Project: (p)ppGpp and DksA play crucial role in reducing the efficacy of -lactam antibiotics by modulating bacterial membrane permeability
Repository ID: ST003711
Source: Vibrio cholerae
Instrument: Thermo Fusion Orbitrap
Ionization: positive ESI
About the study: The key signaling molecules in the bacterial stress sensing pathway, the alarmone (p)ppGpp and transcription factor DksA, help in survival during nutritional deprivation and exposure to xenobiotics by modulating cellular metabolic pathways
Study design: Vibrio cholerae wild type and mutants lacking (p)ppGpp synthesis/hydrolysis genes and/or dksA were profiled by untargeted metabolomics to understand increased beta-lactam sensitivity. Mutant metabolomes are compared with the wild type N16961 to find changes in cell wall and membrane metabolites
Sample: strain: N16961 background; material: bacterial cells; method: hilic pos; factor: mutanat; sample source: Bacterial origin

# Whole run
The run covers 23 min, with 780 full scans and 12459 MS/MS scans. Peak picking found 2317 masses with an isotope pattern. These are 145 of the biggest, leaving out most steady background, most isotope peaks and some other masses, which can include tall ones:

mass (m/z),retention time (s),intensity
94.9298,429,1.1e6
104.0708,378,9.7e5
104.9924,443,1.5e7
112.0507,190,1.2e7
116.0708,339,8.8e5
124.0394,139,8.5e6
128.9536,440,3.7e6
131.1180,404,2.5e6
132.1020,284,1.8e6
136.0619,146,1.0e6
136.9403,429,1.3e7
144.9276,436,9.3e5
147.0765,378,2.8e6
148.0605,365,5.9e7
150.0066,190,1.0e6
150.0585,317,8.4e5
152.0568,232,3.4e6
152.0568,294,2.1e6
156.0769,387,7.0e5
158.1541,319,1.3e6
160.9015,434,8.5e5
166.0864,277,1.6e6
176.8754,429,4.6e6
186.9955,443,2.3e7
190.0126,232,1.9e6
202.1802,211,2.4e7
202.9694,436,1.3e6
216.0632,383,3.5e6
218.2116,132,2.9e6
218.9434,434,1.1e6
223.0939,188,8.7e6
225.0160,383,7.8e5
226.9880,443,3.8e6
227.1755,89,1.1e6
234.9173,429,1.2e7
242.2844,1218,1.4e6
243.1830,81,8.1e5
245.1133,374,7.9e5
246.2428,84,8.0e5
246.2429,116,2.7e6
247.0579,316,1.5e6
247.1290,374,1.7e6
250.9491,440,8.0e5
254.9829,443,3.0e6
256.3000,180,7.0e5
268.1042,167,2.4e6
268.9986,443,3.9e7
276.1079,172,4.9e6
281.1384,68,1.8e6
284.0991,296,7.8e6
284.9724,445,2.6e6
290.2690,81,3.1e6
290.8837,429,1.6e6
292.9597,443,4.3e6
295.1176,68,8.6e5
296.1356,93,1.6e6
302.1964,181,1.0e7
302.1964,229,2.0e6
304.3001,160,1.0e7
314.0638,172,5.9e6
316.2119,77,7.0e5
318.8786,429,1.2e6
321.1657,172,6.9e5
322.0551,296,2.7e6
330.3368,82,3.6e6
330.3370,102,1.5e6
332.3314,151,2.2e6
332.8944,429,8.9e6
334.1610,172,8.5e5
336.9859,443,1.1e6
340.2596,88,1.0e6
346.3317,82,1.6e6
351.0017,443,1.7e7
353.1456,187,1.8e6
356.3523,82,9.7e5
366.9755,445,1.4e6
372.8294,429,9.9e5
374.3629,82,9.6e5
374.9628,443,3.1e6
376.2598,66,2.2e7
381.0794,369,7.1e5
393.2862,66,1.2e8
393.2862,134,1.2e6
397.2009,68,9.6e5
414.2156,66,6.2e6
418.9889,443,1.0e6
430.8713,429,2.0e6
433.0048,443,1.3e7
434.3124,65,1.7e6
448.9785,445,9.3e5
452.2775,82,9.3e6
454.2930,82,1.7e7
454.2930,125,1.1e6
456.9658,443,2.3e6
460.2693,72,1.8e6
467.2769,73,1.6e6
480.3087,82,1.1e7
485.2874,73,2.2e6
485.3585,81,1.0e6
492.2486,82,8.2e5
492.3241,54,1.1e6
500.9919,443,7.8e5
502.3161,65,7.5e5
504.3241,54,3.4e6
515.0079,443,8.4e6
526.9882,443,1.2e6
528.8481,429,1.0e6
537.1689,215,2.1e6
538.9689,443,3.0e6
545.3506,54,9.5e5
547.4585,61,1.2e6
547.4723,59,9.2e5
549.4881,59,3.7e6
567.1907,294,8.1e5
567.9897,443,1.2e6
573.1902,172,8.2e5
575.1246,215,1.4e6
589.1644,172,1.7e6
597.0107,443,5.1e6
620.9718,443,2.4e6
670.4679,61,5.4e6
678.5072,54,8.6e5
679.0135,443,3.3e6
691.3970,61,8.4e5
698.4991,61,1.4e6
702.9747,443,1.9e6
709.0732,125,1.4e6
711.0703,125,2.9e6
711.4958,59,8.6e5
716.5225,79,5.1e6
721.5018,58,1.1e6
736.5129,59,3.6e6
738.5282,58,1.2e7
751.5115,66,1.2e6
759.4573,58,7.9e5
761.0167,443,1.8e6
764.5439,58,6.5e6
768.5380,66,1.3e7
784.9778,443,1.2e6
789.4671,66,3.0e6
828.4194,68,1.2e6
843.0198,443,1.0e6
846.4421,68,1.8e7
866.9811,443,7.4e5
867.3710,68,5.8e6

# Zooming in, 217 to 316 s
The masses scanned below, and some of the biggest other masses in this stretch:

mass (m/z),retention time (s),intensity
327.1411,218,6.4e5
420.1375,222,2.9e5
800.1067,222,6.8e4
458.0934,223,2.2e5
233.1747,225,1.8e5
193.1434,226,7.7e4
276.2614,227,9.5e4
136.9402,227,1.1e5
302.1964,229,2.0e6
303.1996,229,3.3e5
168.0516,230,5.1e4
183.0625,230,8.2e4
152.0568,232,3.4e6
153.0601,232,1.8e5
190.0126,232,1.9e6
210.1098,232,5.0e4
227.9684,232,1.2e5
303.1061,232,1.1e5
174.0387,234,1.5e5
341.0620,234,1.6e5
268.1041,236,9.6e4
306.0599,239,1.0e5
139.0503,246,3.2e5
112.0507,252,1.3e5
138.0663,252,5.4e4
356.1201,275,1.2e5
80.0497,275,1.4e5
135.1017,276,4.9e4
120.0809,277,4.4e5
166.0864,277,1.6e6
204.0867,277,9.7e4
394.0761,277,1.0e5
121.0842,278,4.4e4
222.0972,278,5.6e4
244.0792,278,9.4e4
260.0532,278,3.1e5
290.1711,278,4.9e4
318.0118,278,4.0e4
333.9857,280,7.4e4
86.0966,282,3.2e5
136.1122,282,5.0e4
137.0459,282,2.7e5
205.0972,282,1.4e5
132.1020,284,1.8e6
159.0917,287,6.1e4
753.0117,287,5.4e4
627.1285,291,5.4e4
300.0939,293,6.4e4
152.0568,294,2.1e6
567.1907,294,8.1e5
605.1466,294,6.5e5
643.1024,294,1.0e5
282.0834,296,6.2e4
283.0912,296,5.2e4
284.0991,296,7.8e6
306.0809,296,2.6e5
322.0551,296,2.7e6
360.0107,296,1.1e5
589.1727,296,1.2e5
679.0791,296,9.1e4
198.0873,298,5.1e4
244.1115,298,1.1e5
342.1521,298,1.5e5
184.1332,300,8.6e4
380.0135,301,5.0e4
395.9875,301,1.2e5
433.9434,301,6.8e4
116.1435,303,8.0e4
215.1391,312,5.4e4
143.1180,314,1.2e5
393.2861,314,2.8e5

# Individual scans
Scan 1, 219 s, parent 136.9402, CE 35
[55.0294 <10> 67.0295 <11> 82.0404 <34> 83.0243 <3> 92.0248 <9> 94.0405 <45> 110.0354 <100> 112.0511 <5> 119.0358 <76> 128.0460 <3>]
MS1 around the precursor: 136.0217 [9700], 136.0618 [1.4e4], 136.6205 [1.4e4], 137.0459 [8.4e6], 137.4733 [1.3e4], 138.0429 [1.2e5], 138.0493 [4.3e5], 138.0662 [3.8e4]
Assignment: No formula scored well. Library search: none. The spectrum may be mixed.

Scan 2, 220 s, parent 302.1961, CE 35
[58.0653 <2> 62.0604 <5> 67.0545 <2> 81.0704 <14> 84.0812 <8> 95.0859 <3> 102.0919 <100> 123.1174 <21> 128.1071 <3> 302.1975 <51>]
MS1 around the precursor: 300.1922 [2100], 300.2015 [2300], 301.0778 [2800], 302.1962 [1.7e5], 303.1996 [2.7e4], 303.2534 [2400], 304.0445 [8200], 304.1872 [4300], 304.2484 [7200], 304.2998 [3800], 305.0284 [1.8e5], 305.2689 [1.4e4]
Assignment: [M+H]+ of C15H27NO5; best candidate, uncertain: CC1(C)CC(OC(=O)CCC(=O)O)CC(C)(C)N1CCO.
Assigned peaks:
62.0604: C2H8NO+
81.0704: C6H9+
84.0812: C5H10N+
102.0919: C5H12NO+
123.1174: C9H15+
302.1975: precursor
Ranked candidates for C15H27NO5 [M+H]+:
CC1(C)CC(OC(=O)CCC(=O)O)CC(C)(C)N1CCO: 0.64
CC1(C)CC(O)CC(C)(C)N1CCOC(=O)CCC(=O)O: 0.05
CCON1C(C)(C)CC(OC(=O)CCC(=O)O)CC1(C)C: 0.04
CC(O)N1C(C)(C)CC(OC(=O)CCC(=O)O)CC1(C)C: 0.03
not listed: 0.24

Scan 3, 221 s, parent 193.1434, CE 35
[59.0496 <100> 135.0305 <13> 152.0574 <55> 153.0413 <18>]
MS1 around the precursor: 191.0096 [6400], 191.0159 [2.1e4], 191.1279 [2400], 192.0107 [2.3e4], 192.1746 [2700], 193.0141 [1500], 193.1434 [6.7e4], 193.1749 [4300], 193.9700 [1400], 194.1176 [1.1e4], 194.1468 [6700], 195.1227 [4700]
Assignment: Likely formula C9H20O4 ([M+H]+, ion C9H21O4+). Class: Organooxygen compounds.
Assigned peaks:
59.0496: C3H7O+
Ranked candidates for C9H20O4 [M+H]+:
2-[2-(2-hydroxypropoxy)propoxy]propan-1-ol, CC(O)COC(C)COC(C)CO: 0.09
1-[2-(2-hydroxypropoxy)propoxy]propan-2-ol, CC(O)COCC(C)OCC(C)O: 0.04
not listed: 0.87

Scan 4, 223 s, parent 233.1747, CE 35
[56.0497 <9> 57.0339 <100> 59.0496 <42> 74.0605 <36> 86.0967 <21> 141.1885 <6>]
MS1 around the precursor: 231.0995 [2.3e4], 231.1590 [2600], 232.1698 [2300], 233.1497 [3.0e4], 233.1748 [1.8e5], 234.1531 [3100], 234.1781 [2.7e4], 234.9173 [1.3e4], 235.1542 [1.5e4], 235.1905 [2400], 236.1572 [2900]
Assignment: No formula scored well. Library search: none.

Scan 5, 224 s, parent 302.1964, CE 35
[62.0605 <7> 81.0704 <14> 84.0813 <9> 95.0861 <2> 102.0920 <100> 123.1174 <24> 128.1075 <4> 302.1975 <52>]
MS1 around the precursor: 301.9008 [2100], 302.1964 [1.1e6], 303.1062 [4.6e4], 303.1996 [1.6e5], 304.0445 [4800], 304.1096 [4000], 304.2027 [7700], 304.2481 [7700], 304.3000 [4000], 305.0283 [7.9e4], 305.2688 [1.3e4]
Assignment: [M+H]+ of C15H27NO5; best candidate, uncertain: CC1(C)CC(OC(=O)CCC(=O)O)CC(C)(C)N1CCO.
Assigned peaks:
62.0605: C2H8NO+
81.0704: C6H9+
84.0813: C5H10N+
102.0920: C5H12NO+
123.1174: C9H15+
128.1075: C7H14NO+
302.1975: precursor
Ranked candidates for C15H27NO5 [M+H]+:
CC1(C)CC(OC(=O)CCC(=O)O)CC(C)(C)N1CCO: 0.65
CC1(C)CC(O)CC(C)(C)N1CCOC(=O)CCC(=O)O: 0.05
CCON1C(C)(C)CC(OC(=O)CCC(=O)O)CC1(C)C: 0.04
CC(O)N1C(C)(C)CC(OC(=O)CCC(=O)O)CC1(C)C: 0.03
not listed: 0.23

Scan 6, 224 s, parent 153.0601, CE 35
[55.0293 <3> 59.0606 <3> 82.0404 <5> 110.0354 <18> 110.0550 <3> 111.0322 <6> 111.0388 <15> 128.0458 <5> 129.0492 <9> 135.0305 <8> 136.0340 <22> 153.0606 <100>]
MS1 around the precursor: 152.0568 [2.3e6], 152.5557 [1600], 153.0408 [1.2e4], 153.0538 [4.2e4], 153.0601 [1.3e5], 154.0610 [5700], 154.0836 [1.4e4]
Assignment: Composition C5H6N5O+; not identified further. The selected precursor is its M+1 isotope peak.

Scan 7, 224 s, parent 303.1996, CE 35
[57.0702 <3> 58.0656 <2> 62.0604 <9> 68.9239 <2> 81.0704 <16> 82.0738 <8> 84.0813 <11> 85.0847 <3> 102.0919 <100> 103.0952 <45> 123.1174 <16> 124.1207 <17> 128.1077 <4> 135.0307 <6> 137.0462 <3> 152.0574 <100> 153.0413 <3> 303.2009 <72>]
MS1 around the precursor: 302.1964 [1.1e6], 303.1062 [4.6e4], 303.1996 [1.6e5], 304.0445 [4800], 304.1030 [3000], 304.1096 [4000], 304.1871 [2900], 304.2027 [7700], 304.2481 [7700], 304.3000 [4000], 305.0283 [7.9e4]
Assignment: Composition C15H28NO5+; not identified further. The selected precursor is its M+1 isotope peak.

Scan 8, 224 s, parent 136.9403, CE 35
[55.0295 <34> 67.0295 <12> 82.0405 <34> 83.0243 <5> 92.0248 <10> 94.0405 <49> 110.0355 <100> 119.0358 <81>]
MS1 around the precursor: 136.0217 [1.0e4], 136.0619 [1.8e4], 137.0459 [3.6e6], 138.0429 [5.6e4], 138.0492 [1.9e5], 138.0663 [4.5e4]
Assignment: No formula scored well. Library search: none. The spectrum may be mixed.

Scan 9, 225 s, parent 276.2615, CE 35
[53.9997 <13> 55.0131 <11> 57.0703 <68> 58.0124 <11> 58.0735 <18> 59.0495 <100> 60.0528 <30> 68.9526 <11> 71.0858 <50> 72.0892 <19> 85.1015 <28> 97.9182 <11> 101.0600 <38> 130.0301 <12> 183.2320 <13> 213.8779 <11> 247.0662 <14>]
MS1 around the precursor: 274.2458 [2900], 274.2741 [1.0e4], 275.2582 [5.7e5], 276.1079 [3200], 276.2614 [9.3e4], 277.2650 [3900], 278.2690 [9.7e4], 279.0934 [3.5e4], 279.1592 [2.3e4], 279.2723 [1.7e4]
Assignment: Likely formula C16H34O3 ([M+H]+, ion C16H35O3+). The selected precursor is its M+1 isotope peak.

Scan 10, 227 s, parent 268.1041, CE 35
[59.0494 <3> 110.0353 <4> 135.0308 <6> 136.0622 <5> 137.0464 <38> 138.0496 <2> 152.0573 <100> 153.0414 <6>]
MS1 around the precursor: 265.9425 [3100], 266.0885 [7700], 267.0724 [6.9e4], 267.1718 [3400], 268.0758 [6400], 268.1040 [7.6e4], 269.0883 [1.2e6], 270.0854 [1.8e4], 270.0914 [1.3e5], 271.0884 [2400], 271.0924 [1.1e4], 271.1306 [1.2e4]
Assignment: Likely formula C10H13N5O4 ([M+H]+, ion C10H14N5O4+). Class: Purine nucleosides.
Assigned peaks:
135.0308: C5H3N4O+
136.0622: C5H6N5+
137.0464: C5H5N4O+
152.0573: C5H6N5O+
153.0414: C5H5N4O2+
Ranked candidates for C10H13N5O4 [M+H]+:
2'-Deoxyguanosine, N=c1nc(O)c2ncn(C3CC(O)C(CO)O3)c2[nH]1: 0.14
not listed: 0.86

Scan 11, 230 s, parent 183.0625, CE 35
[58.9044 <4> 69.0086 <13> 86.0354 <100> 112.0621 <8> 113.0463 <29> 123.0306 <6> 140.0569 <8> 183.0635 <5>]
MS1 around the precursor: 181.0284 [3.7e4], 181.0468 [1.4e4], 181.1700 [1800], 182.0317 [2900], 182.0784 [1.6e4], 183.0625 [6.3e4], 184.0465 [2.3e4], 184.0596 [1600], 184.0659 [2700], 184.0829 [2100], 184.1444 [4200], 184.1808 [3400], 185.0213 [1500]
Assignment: Likely formula C5H6N6O2 ([M+H]+, ion C5H7N6O2+).
Assigned peaks:
69.0086: C2HN2O+
123.0306: C4H3N4O+
183.0635: precursor

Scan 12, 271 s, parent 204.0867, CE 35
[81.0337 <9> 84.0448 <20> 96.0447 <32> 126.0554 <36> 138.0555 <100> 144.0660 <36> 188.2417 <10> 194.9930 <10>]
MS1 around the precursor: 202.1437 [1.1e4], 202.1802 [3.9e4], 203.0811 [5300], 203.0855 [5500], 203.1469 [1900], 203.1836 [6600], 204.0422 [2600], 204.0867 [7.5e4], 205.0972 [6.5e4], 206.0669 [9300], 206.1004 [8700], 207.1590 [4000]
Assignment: Level 2: N-acetylglucosamine | C8H15NO6 | [M+H-H2O]+ | CC(O)=NC1C(O)OC(CO)C(O)C1O Alternative with the same formula: N-Acetyl-D-Mannosamine (CC(=O)NC(C=O)C(O)C(O)C(O)CO).
Assigned peaks:
81.0337: C5H5O+
84.0448: C4H6NO+
96.0447: C5H6NO+
126.0554: C6H8NO2+
138.0555: C7H8NO2+
144.0660: C6H10NO3+

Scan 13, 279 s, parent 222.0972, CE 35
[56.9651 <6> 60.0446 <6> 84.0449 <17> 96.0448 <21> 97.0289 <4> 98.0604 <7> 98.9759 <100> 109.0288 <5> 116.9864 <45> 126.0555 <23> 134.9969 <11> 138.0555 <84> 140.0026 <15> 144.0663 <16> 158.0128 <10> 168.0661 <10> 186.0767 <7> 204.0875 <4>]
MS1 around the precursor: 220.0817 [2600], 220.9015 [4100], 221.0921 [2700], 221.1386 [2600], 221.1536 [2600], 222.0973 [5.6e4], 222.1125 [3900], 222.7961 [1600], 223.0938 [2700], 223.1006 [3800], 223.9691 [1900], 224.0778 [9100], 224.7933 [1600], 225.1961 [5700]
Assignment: Comes out with scan 12, and the two masses fit one molecule, C8H15NO6, as [M+H-H2O]+ there and [M+H]+ here. The ion is then C8H16NO6+.

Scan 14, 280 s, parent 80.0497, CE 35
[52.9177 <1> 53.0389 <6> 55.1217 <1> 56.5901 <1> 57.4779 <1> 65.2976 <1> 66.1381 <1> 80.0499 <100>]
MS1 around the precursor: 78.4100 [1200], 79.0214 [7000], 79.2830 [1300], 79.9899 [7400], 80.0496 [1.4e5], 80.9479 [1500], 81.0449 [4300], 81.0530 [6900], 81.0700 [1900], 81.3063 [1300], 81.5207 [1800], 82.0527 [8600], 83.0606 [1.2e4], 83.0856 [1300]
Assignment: Composition C5H6N+; not identified further. A better scan would help confirm this.

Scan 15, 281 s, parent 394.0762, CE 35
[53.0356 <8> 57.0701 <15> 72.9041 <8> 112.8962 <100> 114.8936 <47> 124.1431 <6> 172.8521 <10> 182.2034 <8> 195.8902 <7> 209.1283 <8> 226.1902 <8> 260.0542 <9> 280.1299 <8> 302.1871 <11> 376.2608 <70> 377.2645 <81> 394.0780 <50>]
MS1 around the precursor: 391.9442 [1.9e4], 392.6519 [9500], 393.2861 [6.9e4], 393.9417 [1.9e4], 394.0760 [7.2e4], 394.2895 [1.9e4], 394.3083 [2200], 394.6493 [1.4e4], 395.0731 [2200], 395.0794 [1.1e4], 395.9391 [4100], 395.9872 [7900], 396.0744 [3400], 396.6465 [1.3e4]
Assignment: Composition C13H17KN5O7+; not identified further. Another ion of the same compound would help confirm this. Much of the strong signal is not assigned to this ion.

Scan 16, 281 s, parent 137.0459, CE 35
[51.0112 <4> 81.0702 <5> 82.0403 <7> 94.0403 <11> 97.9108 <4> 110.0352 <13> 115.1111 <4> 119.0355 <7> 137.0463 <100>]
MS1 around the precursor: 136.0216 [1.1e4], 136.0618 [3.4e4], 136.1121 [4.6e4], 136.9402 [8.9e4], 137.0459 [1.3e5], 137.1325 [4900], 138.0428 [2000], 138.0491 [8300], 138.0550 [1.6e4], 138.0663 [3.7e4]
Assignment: [M+H]+ of C5H4N4O; best candidate, uncertain: Hypoxanthine, Oc1ncnc2nc[nH]c12.
Assigned peaks:
51.0112: C3HN+•
82.0403: C3H4N3+
94.0403: C4H4N3+
110.0352: C4H4N3O+
119.0355: C5H3N4+
137.0463: precursor
Ranked candidates for C5H4N4O [M+H]+:
Hypoxanthine, Oc1ncnc2nc[nH]c12: 0.64
Allopurinol, Oc1ncnc2n[nH]cc12: 0.07
not listed: 0.29

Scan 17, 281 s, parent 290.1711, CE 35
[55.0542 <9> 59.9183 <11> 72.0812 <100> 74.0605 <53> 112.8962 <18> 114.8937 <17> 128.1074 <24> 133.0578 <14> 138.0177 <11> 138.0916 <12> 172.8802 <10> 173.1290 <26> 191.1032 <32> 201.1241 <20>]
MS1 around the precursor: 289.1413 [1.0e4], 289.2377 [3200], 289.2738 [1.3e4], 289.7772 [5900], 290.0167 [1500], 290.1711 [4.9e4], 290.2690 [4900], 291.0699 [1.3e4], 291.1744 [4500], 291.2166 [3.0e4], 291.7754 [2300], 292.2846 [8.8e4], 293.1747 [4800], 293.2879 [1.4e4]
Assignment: Tentatively Val-Thr-Ala, CC(NC(=O)C(NC(=O)C(N)C(C)C)C(C)O)C(=O)O or a related isomer (C12H23N3O5, [M+H]+).
Assigned peaks:
55.0542: C4H7+
72.0812: C4H10N+
74.0605: C3H8NO+
128.1074: C7H14NO+
138.0916: C8H12NO+
173.1290: C8H17N2O2+
191.1032: C7H15N2O4+
201.1241: C9H17N2O3+
Ranked candidates for C12H23N3O5 [M+H]+:
Val-Thr-Ala, CC(NC(=O)C(NC(=O)C(N)C(C)C)C(C)O)C(=O)O: 0.26
not listed: 0.74

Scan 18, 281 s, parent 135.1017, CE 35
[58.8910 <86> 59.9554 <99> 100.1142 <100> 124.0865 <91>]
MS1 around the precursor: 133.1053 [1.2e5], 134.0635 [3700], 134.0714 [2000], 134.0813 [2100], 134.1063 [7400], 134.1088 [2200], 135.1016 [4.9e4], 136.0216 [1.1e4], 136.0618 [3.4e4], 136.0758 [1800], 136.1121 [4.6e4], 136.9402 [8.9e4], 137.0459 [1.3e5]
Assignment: Ion formula probably C6H15O3+. Much of the strong signal is not assigned to this ion.

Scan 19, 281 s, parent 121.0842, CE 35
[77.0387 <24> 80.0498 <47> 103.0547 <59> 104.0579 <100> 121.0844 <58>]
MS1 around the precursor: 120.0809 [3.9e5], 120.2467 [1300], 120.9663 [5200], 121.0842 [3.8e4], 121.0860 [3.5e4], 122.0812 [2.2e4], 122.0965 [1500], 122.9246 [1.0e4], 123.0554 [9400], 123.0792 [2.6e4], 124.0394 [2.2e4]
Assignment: Composition C8H10N+; not identified further. The selected precursor is its M+1 isotope peak. The spectrum may be mixed.

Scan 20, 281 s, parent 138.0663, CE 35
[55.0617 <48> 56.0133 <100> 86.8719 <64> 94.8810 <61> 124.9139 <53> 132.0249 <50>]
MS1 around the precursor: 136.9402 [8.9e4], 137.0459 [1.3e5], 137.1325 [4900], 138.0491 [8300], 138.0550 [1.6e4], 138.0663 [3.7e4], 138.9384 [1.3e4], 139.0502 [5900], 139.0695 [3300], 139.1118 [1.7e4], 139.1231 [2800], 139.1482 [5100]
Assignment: Likely formula C6H7N3O ([M+H]+, ion C6H8N3O+). Much of the strong signal is not assigned to this ion.

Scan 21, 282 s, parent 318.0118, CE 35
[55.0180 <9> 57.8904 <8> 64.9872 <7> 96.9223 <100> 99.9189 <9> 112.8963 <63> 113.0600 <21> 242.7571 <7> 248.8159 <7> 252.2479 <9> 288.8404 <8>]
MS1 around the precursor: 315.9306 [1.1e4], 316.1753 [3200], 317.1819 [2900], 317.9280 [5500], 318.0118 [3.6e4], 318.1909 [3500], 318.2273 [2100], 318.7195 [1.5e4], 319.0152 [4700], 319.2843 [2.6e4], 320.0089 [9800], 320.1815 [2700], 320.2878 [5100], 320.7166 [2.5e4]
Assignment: Reads as inorganic or metal-containing ion.

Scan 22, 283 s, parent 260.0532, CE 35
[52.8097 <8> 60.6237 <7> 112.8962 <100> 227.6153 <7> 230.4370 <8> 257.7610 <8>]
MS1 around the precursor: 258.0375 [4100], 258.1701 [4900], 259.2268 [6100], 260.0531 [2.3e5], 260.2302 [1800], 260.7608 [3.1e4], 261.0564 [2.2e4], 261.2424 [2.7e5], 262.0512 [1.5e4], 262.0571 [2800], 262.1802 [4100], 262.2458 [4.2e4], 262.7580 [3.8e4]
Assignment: Ion formula probably C6H15NO8P+. A better scan would help confirm this. Much of the strong signal is not assigned to this ion.

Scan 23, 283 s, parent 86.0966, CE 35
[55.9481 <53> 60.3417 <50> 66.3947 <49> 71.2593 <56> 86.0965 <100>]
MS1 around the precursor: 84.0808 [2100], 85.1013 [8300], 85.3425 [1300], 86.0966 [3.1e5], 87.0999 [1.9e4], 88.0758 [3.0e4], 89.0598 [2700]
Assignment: Composition C5H12N+; not identified further. Possibly formed in the source. Much of the strong signal is not assigned to this ion.

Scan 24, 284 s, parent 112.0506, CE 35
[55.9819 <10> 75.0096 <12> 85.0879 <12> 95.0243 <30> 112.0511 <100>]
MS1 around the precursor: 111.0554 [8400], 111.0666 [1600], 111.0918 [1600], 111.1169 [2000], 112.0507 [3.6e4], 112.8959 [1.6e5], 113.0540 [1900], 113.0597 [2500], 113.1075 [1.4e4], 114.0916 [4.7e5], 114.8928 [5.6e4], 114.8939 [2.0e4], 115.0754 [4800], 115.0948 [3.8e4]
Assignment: Likely formula C4H5N3O ([M+H]+, ion C4H6N3O+).

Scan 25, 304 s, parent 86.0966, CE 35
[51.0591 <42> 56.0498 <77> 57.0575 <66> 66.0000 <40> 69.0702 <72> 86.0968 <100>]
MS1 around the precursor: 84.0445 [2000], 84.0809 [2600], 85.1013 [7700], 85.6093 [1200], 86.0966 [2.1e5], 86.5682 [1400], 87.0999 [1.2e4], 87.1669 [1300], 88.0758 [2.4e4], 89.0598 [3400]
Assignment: Composition C5H12N+; not identified further. Possibly formed in the source.
Assigned peaks:
56.0498: C3H6N+
69.0702: C5H9+
86.0968: precursor

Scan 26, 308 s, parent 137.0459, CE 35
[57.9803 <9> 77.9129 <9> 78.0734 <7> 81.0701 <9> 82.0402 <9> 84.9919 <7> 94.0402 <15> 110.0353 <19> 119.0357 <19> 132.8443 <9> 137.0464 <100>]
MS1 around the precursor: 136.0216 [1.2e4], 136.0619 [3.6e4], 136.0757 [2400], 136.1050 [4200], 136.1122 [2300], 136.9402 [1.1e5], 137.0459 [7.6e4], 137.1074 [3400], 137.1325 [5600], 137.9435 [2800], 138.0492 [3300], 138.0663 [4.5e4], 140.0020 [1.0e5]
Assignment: [M+H]+ of C5H4N4O; best candidate, uncertain: Hypoxanthine, Oc1ncnc2nc[nH]c12. Class: Imidazopyrimidines. The spectrum may be mixed.
Assigned peaks:
82.0402: C3H4N3+
94.0402: C4H4N3+
110.0353: C4H4N3O+
119.0357: C5H3N4+
137.0464: precursor
Ranked candidates for C5H4N4O [M+H]+:
Hypoxanthine, Oc1ncnc2nc[nH]c12: 0.62
Allopurinol, Oc1ncnc2n[nH]cc12: 0.07
not listed: 0.31

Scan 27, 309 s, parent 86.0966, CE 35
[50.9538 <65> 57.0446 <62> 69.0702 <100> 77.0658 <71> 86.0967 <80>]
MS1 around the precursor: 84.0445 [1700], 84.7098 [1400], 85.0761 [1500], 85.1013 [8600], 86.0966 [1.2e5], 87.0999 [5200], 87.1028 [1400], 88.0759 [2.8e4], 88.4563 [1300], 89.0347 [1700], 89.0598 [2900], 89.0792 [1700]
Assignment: Composition C5H12N+; not identified further.

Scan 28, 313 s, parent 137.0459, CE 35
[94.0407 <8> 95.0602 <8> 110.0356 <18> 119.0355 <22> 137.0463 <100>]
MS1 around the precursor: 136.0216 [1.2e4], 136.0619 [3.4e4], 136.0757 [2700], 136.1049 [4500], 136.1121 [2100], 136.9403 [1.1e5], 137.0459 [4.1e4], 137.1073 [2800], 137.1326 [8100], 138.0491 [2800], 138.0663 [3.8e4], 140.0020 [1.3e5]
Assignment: Likely formula C5H4N4O ([M+H]+, ion C5H5N4O+). The spectrum may be mixed.
Assigned peaks:
94.0407: C4H4N3+
110.0356: C4H4N3O+
119.0355: C5H3N4+
137.0463: precursor
Ranked candidates for C5H4N4O [M+H]+:
Hypoxanthine, Oc1ncnc2nc[nH]c12: 0.39
Allopurinol, Oc1ncnc2n[nH]cc12: 0.07
not listed: 0.54

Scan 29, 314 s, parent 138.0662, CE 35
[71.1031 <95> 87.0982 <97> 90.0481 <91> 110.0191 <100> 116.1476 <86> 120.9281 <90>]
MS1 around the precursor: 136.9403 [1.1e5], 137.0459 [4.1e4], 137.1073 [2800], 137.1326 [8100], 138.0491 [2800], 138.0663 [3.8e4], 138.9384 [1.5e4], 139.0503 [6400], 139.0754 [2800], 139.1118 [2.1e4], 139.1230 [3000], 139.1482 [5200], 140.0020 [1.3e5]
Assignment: Ion formula probably C6H8N3O+. Much of the strong signal is not assigned to this ion.

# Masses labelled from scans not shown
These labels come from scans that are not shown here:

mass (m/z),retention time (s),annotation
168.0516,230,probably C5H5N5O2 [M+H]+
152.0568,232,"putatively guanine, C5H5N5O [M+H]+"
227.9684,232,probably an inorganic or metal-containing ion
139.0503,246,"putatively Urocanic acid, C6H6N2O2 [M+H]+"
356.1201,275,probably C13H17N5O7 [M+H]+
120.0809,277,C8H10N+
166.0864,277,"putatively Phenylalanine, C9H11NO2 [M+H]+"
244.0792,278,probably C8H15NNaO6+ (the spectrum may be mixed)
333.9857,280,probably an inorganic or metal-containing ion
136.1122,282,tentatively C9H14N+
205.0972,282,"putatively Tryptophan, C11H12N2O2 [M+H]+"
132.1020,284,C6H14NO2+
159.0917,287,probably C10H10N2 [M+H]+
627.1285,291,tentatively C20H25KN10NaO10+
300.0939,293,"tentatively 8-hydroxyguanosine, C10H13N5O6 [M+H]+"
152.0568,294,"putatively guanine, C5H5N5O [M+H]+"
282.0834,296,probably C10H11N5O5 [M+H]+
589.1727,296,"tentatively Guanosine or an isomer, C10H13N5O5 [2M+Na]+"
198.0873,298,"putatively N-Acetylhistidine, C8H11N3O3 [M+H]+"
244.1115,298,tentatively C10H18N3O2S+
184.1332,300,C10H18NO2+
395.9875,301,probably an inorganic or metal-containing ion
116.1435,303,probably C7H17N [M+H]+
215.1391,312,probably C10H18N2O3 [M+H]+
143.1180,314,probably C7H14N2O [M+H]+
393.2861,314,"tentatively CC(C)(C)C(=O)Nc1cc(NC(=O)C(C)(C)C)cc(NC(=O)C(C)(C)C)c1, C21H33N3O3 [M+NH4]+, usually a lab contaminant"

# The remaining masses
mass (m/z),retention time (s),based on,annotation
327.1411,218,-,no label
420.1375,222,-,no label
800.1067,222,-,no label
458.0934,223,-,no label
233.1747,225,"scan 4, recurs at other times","no label (perhaps background, or a peak's tail)"
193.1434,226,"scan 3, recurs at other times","probably C9H20O4 [M+H]+ (perhaps background, or a peak's tail)"
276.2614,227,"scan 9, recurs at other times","perhaps an isotope peak of C16H35O3+ (perhaps background, or a peak's tail)"
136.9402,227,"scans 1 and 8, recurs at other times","no label (perhaps background, or a peak's tail)"
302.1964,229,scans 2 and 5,"tentatively CC1(C)CC(OC(=O)CCC(=O)O)CC(C)(C)N1CCO, C15H27NO5 [M+H]+, usually a lab contaminant"
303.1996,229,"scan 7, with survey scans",probably an isotope peak of 302.1964
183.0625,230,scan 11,probably C5H6N6O2 [M+H]+
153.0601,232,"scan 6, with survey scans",probably an isotope peak of 152.0568
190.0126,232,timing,probably [M+K]+ of the molecule that gives 152.0568 (putatively guanine)
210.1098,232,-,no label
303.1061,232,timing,probably [2M+H]+ of the molecule that gives 152.0568 (putatively guanine)
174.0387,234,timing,probably [M+Na]+ of the molecule that gives 152.0568 (putatively guanine)
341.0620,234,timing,probably [2M+K]+ of the molecule that gives 152.0568 (putatively guanine)
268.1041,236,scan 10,probably C10H13N5O4 [M+H]+
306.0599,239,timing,probably [M+K]+ of the molecule that gives 268.1041 (C10H13N5O4)
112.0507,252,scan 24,probably C4H5N3O [M+H]+
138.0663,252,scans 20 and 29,probably C6H7N3O [M+H]+ (the spectrum may be mixed)
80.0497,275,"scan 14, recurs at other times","probably C5H6N+ (perhaps background, or a peak's tail)"
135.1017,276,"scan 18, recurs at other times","tentatively C6H15O3+ (the spectrum may be mixed) (perhaps background, or a peak's tail)"
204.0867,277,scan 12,"putatively N-acetylglucosamine or an isomer, C8H15NO6 [M+H-H2O]+"
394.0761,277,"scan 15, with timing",probably [M+K]+ of the molecule that gives 356.1201 (C13H17N5O7)
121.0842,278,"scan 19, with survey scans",probably an isotope peak of 120.0809
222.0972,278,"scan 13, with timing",probably [M+H]+ of the molecule that gives 204.0867 (putatively N-acetylglucosamine or an isomer)
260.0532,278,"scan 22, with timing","tentatively C6H15NO8P+ (the spectrum may be mixed), though it may just be [M+K]+ of the molecule that gives 244.0792 (C8H15NO6)"
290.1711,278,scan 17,"tentatively Val-Thr-Ala or an isomer, C12H23N3O5 [M+H]+"
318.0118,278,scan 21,probably an inorganic or metal-containing ion
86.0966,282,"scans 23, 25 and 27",probably C5H12N+ (the spectrum may be mixed)
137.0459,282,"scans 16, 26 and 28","tentatively Hypoxanthine, C5H4N4O [M+H]+"
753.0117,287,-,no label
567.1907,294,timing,probably [2M+H]+ of the molecule that gives 589.1727 (tentatively Guanosine or an isomer)
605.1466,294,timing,probably [2M+K]+ of the molecule that gives 589.1727 (tentatively Guanosine or an isomer)
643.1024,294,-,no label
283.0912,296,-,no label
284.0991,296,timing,probably [M+H]+ of the molecule that gives 589.1727 (tentatively Guanosine or an isomer)
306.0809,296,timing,probably [M+Na]+ of the molecule that gives 589.1727 (tentatively Guanosine or an isomer)
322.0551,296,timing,probably [M+K]+ of the molecule that gives 589.1727 (tentatively Guanosine or an isomer)
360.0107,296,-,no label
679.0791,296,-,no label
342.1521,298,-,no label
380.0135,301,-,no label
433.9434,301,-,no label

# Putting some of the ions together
- At 232 s, 5 masses probably come from one molecule, putatively guanine (C5H5N5O): 152.0568 [M+H]+, 174.0387 [M+Na]+, 190.0126 [M+K]+, 303.1061 [2M+H]+ and 341.0620 [2M+K]+.
- At 236 s, 2 masses probably come from one molecule, C10H13N5O4: 268.1041 [M+H]+ and 306.0599 [M+K]+.
- At 275 s, 2 masses probably come from one molecule, C13H17N5O7: 356.1201 [M+H]+ and 394.0761 [M+K]+.
- At 277 s, 2 masses probably come from one molecule, putatively N-acetylglucosamine or an isomer (C8H15NO6): 204.0867 [M+H-H2O]+ and 222.0972 [M+H]+.
- At 296 s, 6 masses probably come from one molecule, tentatively Guanosine or an isomer (C10H13N5O5): 589.1727 [2M+Na]+, 284.0991 [M+H]+, 306.0809 [M+Na]+, 322.0551 [M+K]+, 567.1907 [2M+H]+ and 605.1466 [2M+K]+.